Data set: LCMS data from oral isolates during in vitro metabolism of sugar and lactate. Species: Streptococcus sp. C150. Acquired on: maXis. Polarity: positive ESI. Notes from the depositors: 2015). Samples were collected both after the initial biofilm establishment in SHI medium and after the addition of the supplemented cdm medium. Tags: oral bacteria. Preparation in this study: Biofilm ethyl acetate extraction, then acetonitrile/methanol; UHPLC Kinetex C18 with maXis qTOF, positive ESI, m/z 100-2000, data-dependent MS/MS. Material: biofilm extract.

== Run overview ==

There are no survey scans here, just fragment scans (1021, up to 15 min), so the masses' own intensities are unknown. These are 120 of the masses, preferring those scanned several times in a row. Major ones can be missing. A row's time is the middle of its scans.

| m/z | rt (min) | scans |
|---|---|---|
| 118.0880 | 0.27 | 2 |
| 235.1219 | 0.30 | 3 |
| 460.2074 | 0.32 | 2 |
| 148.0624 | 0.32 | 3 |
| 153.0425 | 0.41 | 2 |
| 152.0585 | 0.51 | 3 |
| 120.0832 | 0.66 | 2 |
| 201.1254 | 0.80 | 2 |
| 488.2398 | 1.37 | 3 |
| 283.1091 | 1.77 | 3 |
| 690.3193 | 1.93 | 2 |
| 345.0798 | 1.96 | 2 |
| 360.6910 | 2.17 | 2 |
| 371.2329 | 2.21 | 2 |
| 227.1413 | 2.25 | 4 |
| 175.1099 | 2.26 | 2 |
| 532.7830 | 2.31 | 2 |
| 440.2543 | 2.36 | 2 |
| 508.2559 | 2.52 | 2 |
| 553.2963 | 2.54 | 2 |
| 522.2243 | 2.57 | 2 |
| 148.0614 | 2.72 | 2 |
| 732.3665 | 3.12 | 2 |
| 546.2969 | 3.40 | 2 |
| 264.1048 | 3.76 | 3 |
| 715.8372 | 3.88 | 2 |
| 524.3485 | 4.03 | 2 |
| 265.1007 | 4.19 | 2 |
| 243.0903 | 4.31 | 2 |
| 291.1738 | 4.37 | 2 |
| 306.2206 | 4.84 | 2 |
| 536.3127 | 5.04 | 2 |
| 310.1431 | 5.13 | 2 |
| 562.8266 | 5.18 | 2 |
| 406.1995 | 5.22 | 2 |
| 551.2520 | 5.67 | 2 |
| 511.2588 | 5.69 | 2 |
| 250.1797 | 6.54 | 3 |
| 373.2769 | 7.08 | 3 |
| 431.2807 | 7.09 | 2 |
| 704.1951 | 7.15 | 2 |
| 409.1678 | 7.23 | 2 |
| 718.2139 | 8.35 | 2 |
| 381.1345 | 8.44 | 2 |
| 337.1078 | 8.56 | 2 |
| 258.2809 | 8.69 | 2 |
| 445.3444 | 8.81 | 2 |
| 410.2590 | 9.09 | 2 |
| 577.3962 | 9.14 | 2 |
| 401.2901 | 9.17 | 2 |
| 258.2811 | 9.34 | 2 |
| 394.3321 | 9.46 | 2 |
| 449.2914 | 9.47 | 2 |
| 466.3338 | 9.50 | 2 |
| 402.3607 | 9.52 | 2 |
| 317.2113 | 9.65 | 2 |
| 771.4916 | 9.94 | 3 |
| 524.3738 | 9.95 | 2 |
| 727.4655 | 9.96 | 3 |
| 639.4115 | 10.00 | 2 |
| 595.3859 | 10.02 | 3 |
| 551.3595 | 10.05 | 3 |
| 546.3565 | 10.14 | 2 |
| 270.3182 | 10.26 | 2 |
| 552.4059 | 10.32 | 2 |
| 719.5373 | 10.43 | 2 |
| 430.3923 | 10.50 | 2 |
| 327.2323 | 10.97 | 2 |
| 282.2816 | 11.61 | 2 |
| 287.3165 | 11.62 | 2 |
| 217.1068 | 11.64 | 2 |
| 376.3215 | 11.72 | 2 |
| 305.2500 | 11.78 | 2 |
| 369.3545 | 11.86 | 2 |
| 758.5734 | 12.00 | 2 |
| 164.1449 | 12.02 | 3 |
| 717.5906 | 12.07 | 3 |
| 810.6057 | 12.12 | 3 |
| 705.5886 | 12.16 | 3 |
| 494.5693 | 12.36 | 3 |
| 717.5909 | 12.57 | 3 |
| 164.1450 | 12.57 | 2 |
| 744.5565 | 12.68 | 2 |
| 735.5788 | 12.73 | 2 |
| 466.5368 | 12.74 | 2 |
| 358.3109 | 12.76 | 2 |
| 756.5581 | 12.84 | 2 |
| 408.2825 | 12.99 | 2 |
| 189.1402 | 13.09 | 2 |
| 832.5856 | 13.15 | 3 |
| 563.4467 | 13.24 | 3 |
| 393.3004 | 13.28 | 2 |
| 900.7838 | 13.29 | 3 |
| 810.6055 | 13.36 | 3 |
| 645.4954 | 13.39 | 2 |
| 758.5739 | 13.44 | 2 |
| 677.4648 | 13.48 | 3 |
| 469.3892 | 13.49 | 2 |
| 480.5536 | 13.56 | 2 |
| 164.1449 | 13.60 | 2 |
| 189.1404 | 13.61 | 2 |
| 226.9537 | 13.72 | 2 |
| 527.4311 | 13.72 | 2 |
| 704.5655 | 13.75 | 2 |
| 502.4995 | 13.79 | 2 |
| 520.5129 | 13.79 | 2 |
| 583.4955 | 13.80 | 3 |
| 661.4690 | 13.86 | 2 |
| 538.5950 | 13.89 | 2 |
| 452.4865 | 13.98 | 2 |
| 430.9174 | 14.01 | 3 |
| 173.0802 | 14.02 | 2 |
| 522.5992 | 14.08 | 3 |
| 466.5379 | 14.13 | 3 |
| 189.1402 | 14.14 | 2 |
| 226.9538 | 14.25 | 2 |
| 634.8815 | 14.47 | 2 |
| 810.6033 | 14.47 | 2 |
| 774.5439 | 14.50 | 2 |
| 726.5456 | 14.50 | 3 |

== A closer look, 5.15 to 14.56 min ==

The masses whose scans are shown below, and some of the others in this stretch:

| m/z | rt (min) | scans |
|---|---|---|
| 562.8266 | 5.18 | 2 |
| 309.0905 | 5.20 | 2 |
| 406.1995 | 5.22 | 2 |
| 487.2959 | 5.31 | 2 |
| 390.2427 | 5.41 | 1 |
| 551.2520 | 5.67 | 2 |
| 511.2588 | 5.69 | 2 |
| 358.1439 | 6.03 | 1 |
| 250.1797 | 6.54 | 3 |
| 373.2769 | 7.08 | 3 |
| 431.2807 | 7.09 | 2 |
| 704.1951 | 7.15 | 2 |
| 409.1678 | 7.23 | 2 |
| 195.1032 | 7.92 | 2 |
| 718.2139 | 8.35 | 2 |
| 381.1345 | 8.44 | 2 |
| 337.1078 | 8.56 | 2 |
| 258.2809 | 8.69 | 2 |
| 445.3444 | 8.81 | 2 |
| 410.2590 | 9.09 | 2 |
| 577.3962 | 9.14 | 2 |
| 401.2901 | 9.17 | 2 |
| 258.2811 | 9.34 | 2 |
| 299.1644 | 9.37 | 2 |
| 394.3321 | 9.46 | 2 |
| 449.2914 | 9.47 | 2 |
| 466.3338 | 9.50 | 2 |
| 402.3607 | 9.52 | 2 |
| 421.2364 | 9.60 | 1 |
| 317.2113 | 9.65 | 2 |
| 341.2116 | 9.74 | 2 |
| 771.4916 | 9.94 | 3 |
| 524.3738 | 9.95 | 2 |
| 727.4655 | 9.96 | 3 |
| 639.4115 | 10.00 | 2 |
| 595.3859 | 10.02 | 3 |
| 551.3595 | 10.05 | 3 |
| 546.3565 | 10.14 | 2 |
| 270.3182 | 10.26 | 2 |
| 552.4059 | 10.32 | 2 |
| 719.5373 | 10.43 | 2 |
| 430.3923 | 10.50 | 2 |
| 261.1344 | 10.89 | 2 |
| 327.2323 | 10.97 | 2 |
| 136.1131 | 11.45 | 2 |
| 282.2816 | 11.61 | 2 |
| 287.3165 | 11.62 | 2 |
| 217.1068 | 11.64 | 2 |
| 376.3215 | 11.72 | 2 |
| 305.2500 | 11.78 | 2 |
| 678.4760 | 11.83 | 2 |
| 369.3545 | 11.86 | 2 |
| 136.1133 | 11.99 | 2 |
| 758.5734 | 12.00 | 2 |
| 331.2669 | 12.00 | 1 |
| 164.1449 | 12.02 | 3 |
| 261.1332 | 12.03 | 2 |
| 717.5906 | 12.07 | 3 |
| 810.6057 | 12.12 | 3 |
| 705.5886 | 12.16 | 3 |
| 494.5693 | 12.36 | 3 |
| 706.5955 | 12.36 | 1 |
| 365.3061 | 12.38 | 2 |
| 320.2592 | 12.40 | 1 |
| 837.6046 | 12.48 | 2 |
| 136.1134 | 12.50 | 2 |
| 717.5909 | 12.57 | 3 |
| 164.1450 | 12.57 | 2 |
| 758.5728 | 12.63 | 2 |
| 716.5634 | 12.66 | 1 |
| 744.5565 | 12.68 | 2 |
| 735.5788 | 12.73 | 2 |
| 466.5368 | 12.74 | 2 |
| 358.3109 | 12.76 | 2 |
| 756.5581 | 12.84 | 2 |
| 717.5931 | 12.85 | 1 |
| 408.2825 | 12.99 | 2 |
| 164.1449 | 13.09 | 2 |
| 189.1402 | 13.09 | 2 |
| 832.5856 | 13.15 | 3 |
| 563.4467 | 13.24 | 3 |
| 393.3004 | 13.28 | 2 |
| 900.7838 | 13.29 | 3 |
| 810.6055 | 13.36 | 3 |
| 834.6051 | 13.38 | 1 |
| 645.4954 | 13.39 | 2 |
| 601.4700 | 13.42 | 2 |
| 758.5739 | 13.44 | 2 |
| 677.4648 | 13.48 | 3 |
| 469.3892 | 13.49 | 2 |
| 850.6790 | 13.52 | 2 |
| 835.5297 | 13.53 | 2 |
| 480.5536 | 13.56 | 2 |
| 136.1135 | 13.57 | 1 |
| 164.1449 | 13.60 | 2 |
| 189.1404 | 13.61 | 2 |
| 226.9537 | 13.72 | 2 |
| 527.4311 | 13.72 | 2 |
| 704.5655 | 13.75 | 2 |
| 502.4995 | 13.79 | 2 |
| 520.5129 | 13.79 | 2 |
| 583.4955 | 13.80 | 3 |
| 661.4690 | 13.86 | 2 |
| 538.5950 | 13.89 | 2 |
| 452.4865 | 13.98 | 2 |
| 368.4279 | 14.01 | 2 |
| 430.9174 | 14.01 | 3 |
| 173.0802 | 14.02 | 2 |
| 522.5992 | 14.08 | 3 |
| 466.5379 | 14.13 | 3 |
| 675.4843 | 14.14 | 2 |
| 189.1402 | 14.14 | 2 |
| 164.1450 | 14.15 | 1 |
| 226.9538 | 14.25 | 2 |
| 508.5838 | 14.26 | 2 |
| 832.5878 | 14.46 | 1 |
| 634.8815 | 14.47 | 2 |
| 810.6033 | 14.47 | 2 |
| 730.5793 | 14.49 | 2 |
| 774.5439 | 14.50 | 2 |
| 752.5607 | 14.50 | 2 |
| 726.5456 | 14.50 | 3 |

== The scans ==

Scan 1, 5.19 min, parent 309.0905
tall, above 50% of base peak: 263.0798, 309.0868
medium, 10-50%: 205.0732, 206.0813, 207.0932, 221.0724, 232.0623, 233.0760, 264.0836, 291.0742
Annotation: Tentative composition C17H13N2O4+.

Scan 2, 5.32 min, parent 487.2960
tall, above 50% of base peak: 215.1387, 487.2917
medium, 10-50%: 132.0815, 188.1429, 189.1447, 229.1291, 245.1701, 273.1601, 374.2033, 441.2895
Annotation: Ion C26H39N4O5+, likely [M+H]+ of C26H38N4O5; structure open. This scan alone may not settle the call.
Peak assignments:
  132.0815 = C9H10N+
  188.1429 = C13H18N+
  215.1387 = C10H19N2O3+
  229.1291 = C9H17N4O3+
  273.1601 = C16H21N2O2+
  374.2033 = C20H28N3O4+
  441.2895 = C25H37N4O3+ (loss of CH2O2)
  487.2917 = C26H39N4O5+ precursor

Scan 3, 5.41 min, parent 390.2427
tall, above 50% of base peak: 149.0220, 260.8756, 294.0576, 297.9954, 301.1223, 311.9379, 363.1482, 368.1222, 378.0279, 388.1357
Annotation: Tentative composition C21H32N3O4+. This scan alone may not settle the call. Much of the strong signal is not assigned to this ion.

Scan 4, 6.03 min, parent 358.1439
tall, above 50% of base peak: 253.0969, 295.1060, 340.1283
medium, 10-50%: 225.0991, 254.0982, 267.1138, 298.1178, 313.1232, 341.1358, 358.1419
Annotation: Mass differences fit H2O to 340.1283, CH3NO to 313.1232, C2H4O2 to 298.1178.

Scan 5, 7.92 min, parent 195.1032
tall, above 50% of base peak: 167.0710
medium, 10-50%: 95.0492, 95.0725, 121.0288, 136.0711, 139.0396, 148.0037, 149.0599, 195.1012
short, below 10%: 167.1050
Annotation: Ion C11H15O3+, likely [M+H]+ of C11H14O3; structure open.
Chance of each structure for C11H14O3 [M+H]+:
  Butyl paraben, CCCCOC(=O)c1ccc(O)cc1: 9%
  Ethyl 4-ethoxybenzoate, CCOC(=O)c1ccc(OCC)cc1: 8%
  something else: 83%
Peak assignments:
  95.0492 = C6H7O+
  121.0288 = C7H5O2+ (loss of C4H10O)
  139.0396 = C7H7O3+ (loss of C4H8)
  149.0599 = C9H9O2+ (loss of C2H6O)
  167.0710 = C9H11O3+ (loss of C2H4)
  167.1050 = C10H15O2+ (loss of CO)
  195.1012 = C11H15O3+ precursor

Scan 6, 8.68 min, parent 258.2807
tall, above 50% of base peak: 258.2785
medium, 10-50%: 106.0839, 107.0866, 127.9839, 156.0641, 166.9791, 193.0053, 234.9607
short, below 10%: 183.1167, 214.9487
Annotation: Not annotated.

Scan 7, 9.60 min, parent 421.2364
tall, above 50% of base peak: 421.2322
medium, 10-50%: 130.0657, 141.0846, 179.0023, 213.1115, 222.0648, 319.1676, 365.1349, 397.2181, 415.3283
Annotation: Tentative composition C18H39NaO7P+. This scan alone may not settle the call.

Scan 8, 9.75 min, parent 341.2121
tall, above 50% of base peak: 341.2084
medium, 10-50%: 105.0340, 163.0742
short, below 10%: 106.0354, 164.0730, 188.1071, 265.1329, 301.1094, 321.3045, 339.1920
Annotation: Composition C20H30NaO3+; not identified further. This ion alone may not settle the call.
Peak assignments:
  105.0340 = C7H5O+
  341.2084 = C20H30NaO3+ precursor

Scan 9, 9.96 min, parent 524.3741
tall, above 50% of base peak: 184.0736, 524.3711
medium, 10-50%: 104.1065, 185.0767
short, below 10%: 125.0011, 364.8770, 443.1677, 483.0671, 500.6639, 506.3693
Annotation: Lipid: LPC 18:0 (C26H54NO7P, [M+H]+). Branching and the place of the chain on the backbone are not determined.
Peak assignments:
  104.1065 = C5H14NO+
  125.0011 = C2H6O4P+
  524.3711 = C26H55NO7P+ precursor

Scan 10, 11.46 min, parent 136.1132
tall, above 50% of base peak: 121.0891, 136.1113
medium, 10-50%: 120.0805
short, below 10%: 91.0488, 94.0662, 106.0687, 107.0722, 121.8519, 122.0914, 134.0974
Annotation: Composition C9H14N+; not identified further. Likely class: Pyridines and derivatives.
Peak assignments:
  94.0662 = C6H8N+ (loss of C3H6)
  120.0805 = C8H10N+ (loss of CH4)
  136.1113 = C9H14N+ precursor

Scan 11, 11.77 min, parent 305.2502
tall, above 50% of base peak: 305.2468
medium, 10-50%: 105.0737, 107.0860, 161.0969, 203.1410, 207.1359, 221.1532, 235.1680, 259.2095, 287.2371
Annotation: Composition C20H33O2+; not identified further.
Peak assignments:
  107.0860 = C8H11+
  161.0969 = C11H13O+
  203.1410 = C14H19O+
  207.1359 = C13H19O2+ (loss of C7H14)
  221.1532 = C14H21O2+ (loss of C6H12)
  235.1680 = C15H23O2+ (loss of C5H10)
  287.2371 = C20H31O+ (loss of H2O)
  305.2468 = C20H33O2+ precursor

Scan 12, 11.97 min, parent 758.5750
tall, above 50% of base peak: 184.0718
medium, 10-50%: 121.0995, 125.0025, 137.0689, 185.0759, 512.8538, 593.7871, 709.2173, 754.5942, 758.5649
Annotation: Lipid: PC 34:2 (C42H80NO8P, [M+H]+).
Peak assignments:
  121.0995 = C9H13+
  184.0718 = C5H15NO4P+
  758.5649 = C42H81NO8P+ precursor

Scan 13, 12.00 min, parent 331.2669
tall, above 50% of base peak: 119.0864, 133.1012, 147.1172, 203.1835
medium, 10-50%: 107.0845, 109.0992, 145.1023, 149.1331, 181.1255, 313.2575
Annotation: Composition C22H35O2+; not identified further.
Peak assignments:
  107.0845 = C8H11+
  109.0992 = C8H13+
  119.0864 = C9H11+
  133.1012 = C10H13+
  145.1023 = C11H13+
  147.1172 = C11H15+
  149.1331 = C11H17+

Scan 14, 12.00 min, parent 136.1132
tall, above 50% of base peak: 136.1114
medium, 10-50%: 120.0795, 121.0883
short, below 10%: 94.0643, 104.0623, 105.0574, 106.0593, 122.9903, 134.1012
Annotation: Composition C9H14N+; not identified further.
Peak assignments:
  94.0643 = C6H8N+ (loss of C3H6)
  120.0795 = C8H10N+ (loss of CH4)
  136.1114 = C9H14N+ precursor

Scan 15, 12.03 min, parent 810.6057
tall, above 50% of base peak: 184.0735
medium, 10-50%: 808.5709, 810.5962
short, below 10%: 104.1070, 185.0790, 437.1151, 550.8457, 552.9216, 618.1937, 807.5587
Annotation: PC 38:4, C46H84NO8P, [M+H]+; phosphatidylcholine by its class-specific fragments.
Peak assignments:
  104.1070 = C5H14NO+
  810.5962 = C46H85NO8P+ precursor

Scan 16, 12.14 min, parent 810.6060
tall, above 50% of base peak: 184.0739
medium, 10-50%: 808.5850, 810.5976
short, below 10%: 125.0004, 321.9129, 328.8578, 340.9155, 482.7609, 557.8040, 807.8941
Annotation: phosphatidylcholine; PC 38:4; C46H84NO8P; [M+H]+.
Peak assignments:
  125.0004 = C2H6O4P+
  810.5976 = C46H85NO8P+ precursor

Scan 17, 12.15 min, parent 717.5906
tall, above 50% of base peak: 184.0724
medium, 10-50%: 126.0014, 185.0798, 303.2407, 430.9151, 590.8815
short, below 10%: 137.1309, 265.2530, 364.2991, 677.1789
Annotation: Lipid: SM 35:1;O2 (C40H81N2O6P, [M+H]+). Only the total of carbons and double bonds is known.
Peak assignments:
  137.1309 = C10H17+
  184.0724 = C5H15NO4P+
  265.2530 = C18H33O+

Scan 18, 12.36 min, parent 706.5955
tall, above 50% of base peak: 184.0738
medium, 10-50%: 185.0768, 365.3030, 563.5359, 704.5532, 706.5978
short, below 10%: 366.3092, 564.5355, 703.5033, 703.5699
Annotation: Tentatively the lipid SM 34:0;O2 (C39H81N2O6P, [M+H]+). The selected precursor is its M+1 isotope peak.

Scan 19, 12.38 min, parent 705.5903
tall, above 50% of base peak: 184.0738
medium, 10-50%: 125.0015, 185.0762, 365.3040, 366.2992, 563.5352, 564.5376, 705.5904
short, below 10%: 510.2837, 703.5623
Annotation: Level 3: SM 34:0;O2 | C39H81N2O6P | [M+H]+. Sum composition; the individual chains are not resolved.
Peak assignments:
  366.2992 = C22H40NO3+
  564.5376 = C36H70NO3+
  705.5904 = C39H82N2O6P+ precursor

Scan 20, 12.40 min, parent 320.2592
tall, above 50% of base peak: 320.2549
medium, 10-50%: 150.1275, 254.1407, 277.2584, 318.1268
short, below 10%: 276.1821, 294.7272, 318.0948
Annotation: Tentative composition C20H34NO2+.

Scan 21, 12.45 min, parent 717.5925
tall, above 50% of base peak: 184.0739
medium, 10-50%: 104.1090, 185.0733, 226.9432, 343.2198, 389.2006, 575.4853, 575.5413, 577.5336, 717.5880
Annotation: [M+H]+ of SM 35:1;O2, C40H81N2O6P (rule-based lipid annotation). Only the total of carbons and double bonds is known.

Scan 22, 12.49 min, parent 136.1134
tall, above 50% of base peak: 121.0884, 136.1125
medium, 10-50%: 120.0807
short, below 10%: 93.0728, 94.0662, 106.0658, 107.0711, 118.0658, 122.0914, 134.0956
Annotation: Composition C9H14N+; not identified further. Likely class: Pyridines and derivatives.
Peak assignments:
  94.0662 = C6H8N+ (loss of C3H6)
  106.0658 = C7H8N+ (loss of C2H6)
  120.0807 = C8H10N+ (loss of CH4)
  136.1125 = C9H14N+ precursor

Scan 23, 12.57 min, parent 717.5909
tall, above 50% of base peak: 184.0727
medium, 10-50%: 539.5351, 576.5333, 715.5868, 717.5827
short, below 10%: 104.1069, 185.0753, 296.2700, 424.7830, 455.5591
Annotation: Fragments are those of a sphingomyelin. Mass fits SM 35:1;O2, C40H81N2O6P, as [M+H]+.
Peak assignments:
  104.1069 = C5H14NO+
  184.0727 = C5H15NO4P+
  576.5333 = C37H70NO3+
  717.5827 = C40H82N2O6P+ precursor

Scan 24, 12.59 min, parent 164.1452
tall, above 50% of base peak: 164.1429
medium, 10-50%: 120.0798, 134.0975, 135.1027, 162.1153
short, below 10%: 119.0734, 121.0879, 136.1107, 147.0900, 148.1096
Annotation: Ion C11H18N+, likely [M+H]+ of C11H17N; structure open.
Peak assignments:
  120.0798 = C8H10N+ (loss of C3H8)
  134.0975 = C9H12N+ (loss of C2H6)
  136.1107 = C9H14N+ (loss of C2H4)
  164.1429 = C11H18N+ precursor

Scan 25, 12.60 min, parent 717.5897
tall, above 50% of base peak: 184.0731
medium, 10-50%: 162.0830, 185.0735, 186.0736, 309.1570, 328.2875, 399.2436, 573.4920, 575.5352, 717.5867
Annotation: SM 35:1;O2, C40H81N2O6P, [M+H]+; sphingomyelin by its class-specific fragments.

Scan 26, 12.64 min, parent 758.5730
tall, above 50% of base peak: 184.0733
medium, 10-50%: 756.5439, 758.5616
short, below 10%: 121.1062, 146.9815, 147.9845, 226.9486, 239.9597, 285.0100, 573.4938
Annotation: Ion C42H81NO8P+, likely [M+H]+ of C42H80NO8P; structure open. Likely class: Glycerophospholipids.

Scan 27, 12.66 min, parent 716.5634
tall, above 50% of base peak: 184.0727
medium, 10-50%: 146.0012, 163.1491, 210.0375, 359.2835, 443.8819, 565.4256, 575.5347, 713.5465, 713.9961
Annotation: ether phosphatidylcholine; PC O-32:2; C40H78NO7P; [M+H]+.
Peak assignments:
  146.0012 = C4H5NO3P+
  163.1491 = C12H19+
  184.0727 = C5H15NO4P+
  565.4256 = C30H62O7P+
  575.5347 = C38H71O3+

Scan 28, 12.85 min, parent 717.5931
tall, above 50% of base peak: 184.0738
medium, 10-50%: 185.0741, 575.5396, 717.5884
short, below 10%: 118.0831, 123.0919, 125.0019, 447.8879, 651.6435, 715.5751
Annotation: Level 3: SM 35:1;O2 | C40H81N2O6P | [M+H]+. Sum composition; the individual chains are not resolved.

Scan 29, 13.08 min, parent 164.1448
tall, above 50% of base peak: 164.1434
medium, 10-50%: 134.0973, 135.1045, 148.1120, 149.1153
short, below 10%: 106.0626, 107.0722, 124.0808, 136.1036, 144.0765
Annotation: Ion C11H18N+, likely [M+H]+ of C11H17N; structure open. Likely class: Pyridines and derivatives.
Peak assignments:
  134.0973 = C9H12N+ (loss of C2H6)
  148.1120 = C10H14N+ (loss of CH4)
  164.1434 = C11H18N+ precursor

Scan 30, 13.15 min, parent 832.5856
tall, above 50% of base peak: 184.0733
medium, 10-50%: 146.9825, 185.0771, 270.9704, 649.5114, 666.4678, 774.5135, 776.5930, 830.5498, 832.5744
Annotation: Composition C46H84NNaO8P+; not identified further. Likely class: Glycerophospholipids. This ion alone may not settle the call.

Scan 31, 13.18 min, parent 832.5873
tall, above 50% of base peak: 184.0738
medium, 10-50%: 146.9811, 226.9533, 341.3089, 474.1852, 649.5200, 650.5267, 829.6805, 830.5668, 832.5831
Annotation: Composition C46H84NNaO8P+; not identified further. Likely class: Glycerophospholipids. This ion alone may not settle the call.
Peak assignments:
  146.9811 = C2H5NaO4P+
  832.5831 = C46H84NNaO8P+ precursor

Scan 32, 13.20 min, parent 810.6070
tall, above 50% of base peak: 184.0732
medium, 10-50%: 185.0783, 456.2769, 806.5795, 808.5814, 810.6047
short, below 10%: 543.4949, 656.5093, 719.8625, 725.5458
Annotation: phosphatidylcholine; PC 38:4; C46H84NO8P; [M+H]+.
Peak assignments:
  725.5458 = C42H78O7P+ (loss of C4H7NO)
  810.6047 = C46H85NO8P+ precursor

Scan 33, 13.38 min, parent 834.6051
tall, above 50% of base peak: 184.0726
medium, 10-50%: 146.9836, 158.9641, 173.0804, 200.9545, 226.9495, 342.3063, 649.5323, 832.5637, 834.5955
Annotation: Probably PC 40:6, C48H84NO8P, as [M+H]+.
Peak assignments:
  146.9836 = C4H4O4P+
  173.0804 = C8H13O4+
  184.0726 = C5H15NO4P+
  834.5955 = C48H85NO8P+ precursor

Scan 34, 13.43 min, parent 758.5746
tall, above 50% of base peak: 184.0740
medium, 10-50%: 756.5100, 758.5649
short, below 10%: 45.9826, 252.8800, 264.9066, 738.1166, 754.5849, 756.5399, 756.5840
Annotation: [M+H]+ of PC 34:2, C42H80NO8P.

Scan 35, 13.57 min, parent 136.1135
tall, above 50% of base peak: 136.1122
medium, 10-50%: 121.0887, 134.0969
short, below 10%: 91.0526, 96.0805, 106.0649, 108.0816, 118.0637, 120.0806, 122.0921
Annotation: Composition C9H14N+; not identified further. Likely class: Pyridines and derivatives.
Peak assignments:
  91.0526 = C7H7+ (loss of C2H7N)
  96.0805 = C6H10N+ (loss of C3H4)
  106.0649 = C7H8N+ (loss of C2H6)
  108.0816 = C7H10N+ (loss of C2H4)
  120.0806 = C8H10N+ (loss of CH4)
  136.1122 = C9H14N+ precursor

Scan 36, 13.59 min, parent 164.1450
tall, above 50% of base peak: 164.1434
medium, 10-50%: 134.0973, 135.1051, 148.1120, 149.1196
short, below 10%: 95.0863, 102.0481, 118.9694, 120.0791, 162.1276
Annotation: Ion C11H18N+, likely [M+H]+ of C11H17N; structure open. Likely class: Pyridines and derivatives.
Peak assignments:
  95.0863 = C7H11+ (loss of C4H7N)
  120.0791 = C8H10N+ (loss of C3H8)
  134.0973 = C9H12N+ (loss of C2H6)
  148.1120 = C10H14N+ (loss of CH4)
  164.1434 = C11H18N+ precursor

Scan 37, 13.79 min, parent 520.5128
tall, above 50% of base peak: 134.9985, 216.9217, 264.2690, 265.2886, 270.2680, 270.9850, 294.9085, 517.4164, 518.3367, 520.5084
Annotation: [M+H-H2O]+ of Cer 18:1;O2/16:0, C34H67NO3 (rule-based lipid annotation). Double-bond positions are not determined.
Peak assignments:
  264.2690 = C18H34N+
  265.2886 = C19H37+
  520.5084 = C34H66NO2+ precursor

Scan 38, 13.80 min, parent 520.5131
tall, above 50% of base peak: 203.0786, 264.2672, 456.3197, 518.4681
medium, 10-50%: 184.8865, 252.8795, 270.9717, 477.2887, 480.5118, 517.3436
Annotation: Cer 18:1;O2/16:0, C34H67NO3, [M+H-H2O]+; ceramide by its class-specific fragments. Double-bond positions are not determined.
Peak assignments:
  264.2672 = C18H34N+

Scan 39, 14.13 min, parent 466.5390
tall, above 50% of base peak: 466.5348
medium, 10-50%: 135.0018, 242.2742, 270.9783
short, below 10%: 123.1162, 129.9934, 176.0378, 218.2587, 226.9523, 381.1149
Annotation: Tentative composition C32H68N+. This scan alone may not settle the call.

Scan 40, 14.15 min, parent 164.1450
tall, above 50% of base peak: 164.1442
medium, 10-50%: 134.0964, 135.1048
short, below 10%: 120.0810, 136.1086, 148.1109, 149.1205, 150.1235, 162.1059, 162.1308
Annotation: Ion C11H18N+, likely [M+H]+ of C11H17N; structure open. Likely class: Pyridines and derivatives.
Peak assignments:
  120.0810 = C8H10N+ (loss of C3H8)
  134.0964 = C9H12N+ (loss of C2H6)
  148.1109 = C10H14N+ (loss of CH4)
  164.1442 = C11H18N+ precursor

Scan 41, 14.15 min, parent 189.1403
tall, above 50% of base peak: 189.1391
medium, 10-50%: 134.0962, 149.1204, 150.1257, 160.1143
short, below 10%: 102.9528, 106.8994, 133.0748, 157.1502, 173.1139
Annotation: Composition C12H17N2+; not identified further.
Peak assignments:
  133.0748 = C8H9N2+ (loss of C4H8)
  134.0962 = C9H12N+ (loss of C3H5N)
  150.1257 = C10H16N+ (loss of C2HN)
  189.1391 = C12H17N2+ precursor

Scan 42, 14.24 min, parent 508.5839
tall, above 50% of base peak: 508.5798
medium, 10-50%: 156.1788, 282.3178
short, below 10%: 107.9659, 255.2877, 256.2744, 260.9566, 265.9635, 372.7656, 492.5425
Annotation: Tentative composition C35H74N+.

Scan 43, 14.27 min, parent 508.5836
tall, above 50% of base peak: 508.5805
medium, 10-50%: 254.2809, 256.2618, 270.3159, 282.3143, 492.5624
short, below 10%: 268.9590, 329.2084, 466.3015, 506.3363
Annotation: Tentative composition C35H74N+.

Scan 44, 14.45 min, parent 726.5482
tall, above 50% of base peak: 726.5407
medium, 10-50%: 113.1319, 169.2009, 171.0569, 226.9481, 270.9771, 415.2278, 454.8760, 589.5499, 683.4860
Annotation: Tentative composition C39H78NNaO7P+. This ion alone may not settle the call.

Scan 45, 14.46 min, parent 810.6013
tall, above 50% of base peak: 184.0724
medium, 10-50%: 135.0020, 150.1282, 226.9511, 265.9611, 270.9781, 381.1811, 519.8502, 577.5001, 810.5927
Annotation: Level 3: PC 38:4 | C46H84NO8P | [M+H]+. Only the total of carbons and double bonds is known.
Peak assignments:
  150.1282 = C10H16N+
  184.0724 = C5H15NO4P+
  810.5927 = C46H85NO8P+ precursor

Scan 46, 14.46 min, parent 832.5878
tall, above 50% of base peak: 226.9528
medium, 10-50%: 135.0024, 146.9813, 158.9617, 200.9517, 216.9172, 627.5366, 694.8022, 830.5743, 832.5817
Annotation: Elutes with scan 45, and together they fit one molecule, C46H84NO8P, as [M+H]+ there and [M+Na]+ here. So this ion is probably C46H84NNaO8P+.

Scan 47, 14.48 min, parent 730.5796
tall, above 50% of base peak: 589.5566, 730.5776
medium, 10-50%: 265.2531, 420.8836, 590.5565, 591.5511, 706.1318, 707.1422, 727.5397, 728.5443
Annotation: Tentative composition C41H81NO7P+.

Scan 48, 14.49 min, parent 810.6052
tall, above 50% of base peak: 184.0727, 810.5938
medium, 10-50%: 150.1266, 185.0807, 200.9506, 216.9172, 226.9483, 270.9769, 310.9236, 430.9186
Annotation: Probably PC 38:4, C46H84NO8P, as [M+H]+.
Peak assignments:
  150.1266 = C10H16N+
  184.0727 = C5H15NO4P+
  185.0807 = C9H13O4+
  810.5938 = C46H85NO8P+ precursor

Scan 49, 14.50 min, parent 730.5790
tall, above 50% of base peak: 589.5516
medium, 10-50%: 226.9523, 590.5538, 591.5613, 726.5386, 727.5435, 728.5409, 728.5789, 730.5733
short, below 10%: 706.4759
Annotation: Composition C41H81NO7P+; not identified further. Likely class: Glycerophospholipids.
Peak assignments:
  589.5516 = C39H73O3+
  730.5733 = C41H81NO7P+ precursor

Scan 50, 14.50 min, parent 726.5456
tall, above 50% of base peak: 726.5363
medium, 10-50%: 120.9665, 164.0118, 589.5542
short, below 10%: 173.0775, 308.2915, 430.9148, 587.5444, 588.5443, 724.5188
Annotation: Tentative composition C39H78NNaO7P+. This ion alone may not settle the call.

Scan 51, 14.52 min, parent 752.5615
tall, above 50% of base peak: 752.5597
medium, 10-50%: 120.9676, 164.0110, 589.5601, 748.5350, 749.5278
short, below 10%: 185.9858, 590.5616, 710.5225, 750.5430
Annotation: Tentatively the lipid PE O-36:2 (C41H80NO7P, [M+Na]+). This ion alone may not settle the call.
Peak assignments:
  120.9676 = C2H2O4P+
  752.5597 = C41H80NNaO7P+ precursor

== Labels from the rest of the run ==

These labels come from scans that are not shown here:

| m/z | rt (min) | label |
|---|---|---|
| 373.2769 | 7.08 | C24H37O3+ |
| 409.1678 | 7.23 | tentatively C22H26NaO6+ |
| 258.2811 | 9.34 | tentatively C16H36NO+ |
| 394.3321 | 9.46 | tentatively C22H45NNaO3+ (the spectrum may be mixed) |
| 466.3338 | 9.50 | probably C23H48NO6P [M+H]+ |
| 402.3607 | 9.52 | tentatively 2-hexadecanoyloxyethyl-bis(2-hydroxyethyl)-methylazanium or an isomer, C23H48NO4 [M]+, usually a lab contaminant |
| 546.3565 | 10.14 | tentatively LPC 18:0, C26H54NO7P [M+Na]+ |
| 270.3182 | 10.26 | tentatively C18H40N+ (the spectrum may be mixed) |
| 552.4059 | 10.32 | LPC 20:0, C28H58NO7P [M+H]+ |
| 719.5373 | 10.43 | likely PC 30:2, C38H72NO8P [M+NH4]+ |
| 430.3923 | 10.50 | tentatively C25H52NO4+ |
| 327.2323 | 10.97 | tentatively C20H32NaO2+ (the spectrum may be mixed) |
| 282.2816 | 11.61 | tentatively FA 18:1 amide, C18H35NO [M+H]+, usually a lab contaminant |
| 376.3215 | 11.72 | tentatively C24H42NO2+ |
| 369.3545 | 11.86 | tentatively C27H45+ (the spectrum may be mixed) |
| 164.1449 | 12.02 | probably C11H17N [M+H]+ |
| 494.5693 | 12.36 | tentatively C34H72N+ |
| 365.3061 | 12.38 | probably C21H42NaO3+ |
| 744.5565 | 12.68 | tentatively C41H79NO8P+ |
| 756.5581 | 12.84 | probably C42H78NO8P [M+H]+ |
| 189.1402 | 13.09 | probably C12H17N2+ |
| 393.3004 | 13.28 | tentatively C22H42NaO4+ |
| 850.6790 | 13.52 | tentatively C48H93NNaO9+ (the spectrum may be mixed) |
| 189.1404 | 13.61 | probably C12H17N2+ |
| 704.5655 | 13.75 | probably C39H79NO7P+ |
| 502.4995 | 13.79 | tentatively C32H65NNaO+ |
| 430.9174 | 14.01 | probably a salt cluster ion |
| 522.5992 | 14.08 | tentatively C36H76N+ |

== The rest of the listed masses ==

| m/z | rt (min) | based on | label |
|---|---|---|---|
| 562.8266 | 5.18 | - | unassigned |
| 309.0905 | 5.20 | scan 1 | tentatively C17H13N2O4+ |
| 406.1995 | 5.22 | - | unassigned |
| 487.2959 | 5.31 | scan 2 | probably C26H38N4O5 [M+H]+ |
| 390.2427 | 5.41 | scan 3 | tentatively C21H32N3O4+ (the spectrum may be mixed) |
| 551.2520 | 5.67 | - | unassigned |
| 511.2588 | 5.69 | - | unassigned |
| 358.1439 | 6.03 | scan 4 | unassigned |
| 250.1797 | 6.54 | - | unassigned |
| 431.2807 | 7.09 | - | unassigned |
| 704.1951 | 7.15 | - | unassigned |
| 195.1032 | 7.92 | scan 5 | probably C11H14O3 [M+H]+ |
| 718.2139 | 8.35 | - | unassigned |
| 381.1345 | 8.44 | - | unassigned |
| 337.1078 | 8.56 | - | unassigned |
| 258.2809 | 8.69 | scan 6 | unassigned |
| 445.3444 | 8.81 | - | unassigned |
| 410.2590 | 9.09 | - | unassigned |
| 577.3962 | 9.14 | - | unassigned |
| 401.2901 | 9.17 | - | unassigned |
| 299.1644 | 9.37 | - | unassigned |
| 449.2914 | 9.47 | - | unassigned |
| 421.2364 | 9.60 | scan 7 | tentatively C18H39NaO7P+ |
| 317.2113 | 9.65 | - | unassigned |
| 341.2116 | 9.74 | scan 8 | probably C20H30NaO3+ |
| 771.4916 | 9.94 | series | probably an ethoxylated polymer, one of a series 44.026 Da apart in neutral mass |
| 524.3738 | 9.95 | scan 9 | LPC 18:0, C26H54NO7P [M+H]+ |
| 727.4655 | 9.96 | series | probably an ethoxylated polymer, one of a series 44.026 Da apart in neutral mass |
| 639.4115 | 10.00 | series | probably an ethoxylated polymer, one of a series 44.026 Da apart in neutral mass |
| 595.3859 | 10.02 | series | probably an ethoxylated polymer, one of a series 44.026 Da apart in neutral mass |
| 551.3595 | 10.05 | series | probably an ethoxylated polymer, one of a series 44.026 Da apart in neutral mass |
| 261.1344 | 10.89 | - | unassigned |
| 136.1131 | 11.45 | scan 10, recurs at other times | C9H14N+ (perhaps background, or a peak's tail) |
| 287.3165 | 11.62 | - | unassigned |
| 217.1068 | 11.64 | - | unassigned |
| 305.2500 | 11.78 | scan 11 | C20H33O2+ |
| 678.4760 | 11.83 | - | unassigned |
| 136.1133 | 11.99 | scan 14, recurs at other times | C9H14N+ (perhaps background, or a peak's tail) |
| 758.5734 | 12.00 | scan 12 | PC 34:2, C42H80NO8P [M+H]+ |
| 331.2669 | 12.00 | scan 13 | C22H35O2+ |
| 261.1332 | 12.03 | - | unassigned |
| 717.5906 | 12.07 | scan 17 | SM 35:1;O2, C40H81N2O6P [M+H]+ |
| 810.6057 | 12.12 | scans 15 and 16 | PC 38:4, C46H84NO8P [M+H]+ |
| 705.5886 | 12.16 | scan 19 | SM 34:0;O2, C39H81N2O6P [M+H]+ |
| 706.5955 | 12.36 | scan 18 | perhaps an isotope peak of C39H82N2O6P+ |
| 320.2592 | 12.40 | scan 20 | tentatively C20H34NO2+ |
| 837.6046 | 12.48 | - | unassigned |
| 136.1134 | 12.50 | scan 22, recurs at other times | C9H14N+ (perhaps background, or a peak's tail) |
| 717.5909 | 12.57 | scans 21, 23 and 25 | SM 35:1;O2, C40H81N2O6P [M+H]+ |
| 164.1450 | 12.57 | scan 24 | probably C11H17N [M+H]+ |
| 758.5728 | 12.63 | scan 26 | probably C42H80NO8P [M+H]+ |
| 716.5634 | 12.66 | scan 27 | PC O-32:2, C40H78NO7P [M+H]+ |
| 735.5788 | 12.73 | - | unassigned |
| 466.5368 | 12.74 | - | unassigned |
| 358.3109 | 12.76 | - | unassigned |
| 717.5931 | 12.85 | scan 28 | SM 35:1;O2, C40H81N2O6P [M+H]+ |
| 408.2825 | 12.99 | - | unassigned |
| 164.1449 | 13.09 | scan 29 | probably C11H17N [M+H]+ |
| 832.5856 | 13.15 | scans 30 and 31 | probably C46H84NNaO8P+ |
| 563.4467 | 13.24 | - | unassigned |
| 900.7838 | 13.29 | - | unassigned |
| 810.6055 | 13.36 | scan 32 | PC 38:4, C46H84NO8P [M+H]+ |
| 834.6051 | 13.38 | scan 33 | likely PC 40:6, C48H84NO8P [M+H]+ |
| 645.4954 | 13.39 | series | probably an ethoxylated polymer, one of a series 44.026 Da apart in neutral mass |
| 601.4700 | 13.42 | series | probably an ethoxylated polymer, one of a series 44.026 Da apart in neutral mass |
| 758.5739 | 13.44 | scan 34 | PC 34:2, C42H80NO8P [M+H]+ |
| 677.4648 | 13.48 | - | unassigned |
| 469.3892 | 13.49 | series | probably an ethoxylated polymer, one of a series 44.026 Da apart in neutral mass |
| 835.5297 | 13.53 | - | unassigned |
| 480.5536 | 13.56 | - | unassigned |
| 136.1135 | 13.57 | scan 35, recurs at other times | C9H14N+ (perhaps background, or a peak's tail) |
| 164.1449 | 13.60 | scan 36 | probably C11H17N [M+H]+ |
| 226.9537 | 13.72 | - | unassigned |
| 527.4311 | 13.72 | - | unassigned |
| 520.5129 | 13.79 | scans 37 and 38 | Cer 18:1;O2/16:0, C34H67NO3 [M+H-H2O]+ |
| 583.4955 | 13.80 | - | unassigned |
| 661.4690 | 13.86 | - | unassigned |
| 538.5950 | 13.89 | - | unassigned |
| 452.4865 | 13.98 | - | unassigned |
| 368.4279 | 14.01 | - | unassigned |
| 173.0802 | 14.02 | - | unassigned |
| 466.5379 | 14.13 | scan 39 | tentatively C32H68N+ |
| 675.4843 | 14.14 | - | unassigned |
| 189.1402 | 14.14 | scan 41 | C12H17N2+ |
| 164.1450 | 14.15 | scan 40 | probably C11H17N [M+H]+ |
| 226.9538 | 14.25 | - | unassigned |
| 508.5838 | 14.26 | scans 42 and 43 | tentatively C35H74N+ |
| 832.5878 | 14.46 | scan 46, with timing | probably [M+Na]+ of the molecule that gives 810.6033 (PC 38:4) |
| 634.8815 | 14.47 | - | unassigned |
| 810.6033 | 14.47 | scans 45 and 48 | PC 38:4, C46H84NO8P [M+H]+ |
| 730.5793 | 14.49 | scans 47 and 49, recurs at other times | tentatively C41H81NO7P+ (perhaps background, or a peak's tail) |
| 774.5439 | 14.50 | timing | probably [M+2Na-H]+ of the molecule that gives 752.5607 (tentatively PE O-36:2) |
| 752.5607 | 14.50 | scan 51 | tentatively PE O-36:2, C41H80NO7P [M+Na]+ |
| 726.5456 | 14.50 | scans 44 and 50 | tentatively C39H78NNaO7P+ |

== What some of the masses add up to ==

- At 14.47 min, 2 masses probably come from one molecule, PC 38:4 (C46H84NO8P): 810.6033 [M+H]+ and 832.5878 [M+Na]+.
- At 14.50 min, 2 masses probably come from one molecule, tentatively PE O-36:2 (C41H80NO7P): 752.5607 [M+Na]+ and 774.5439 [M+2Na-H]+.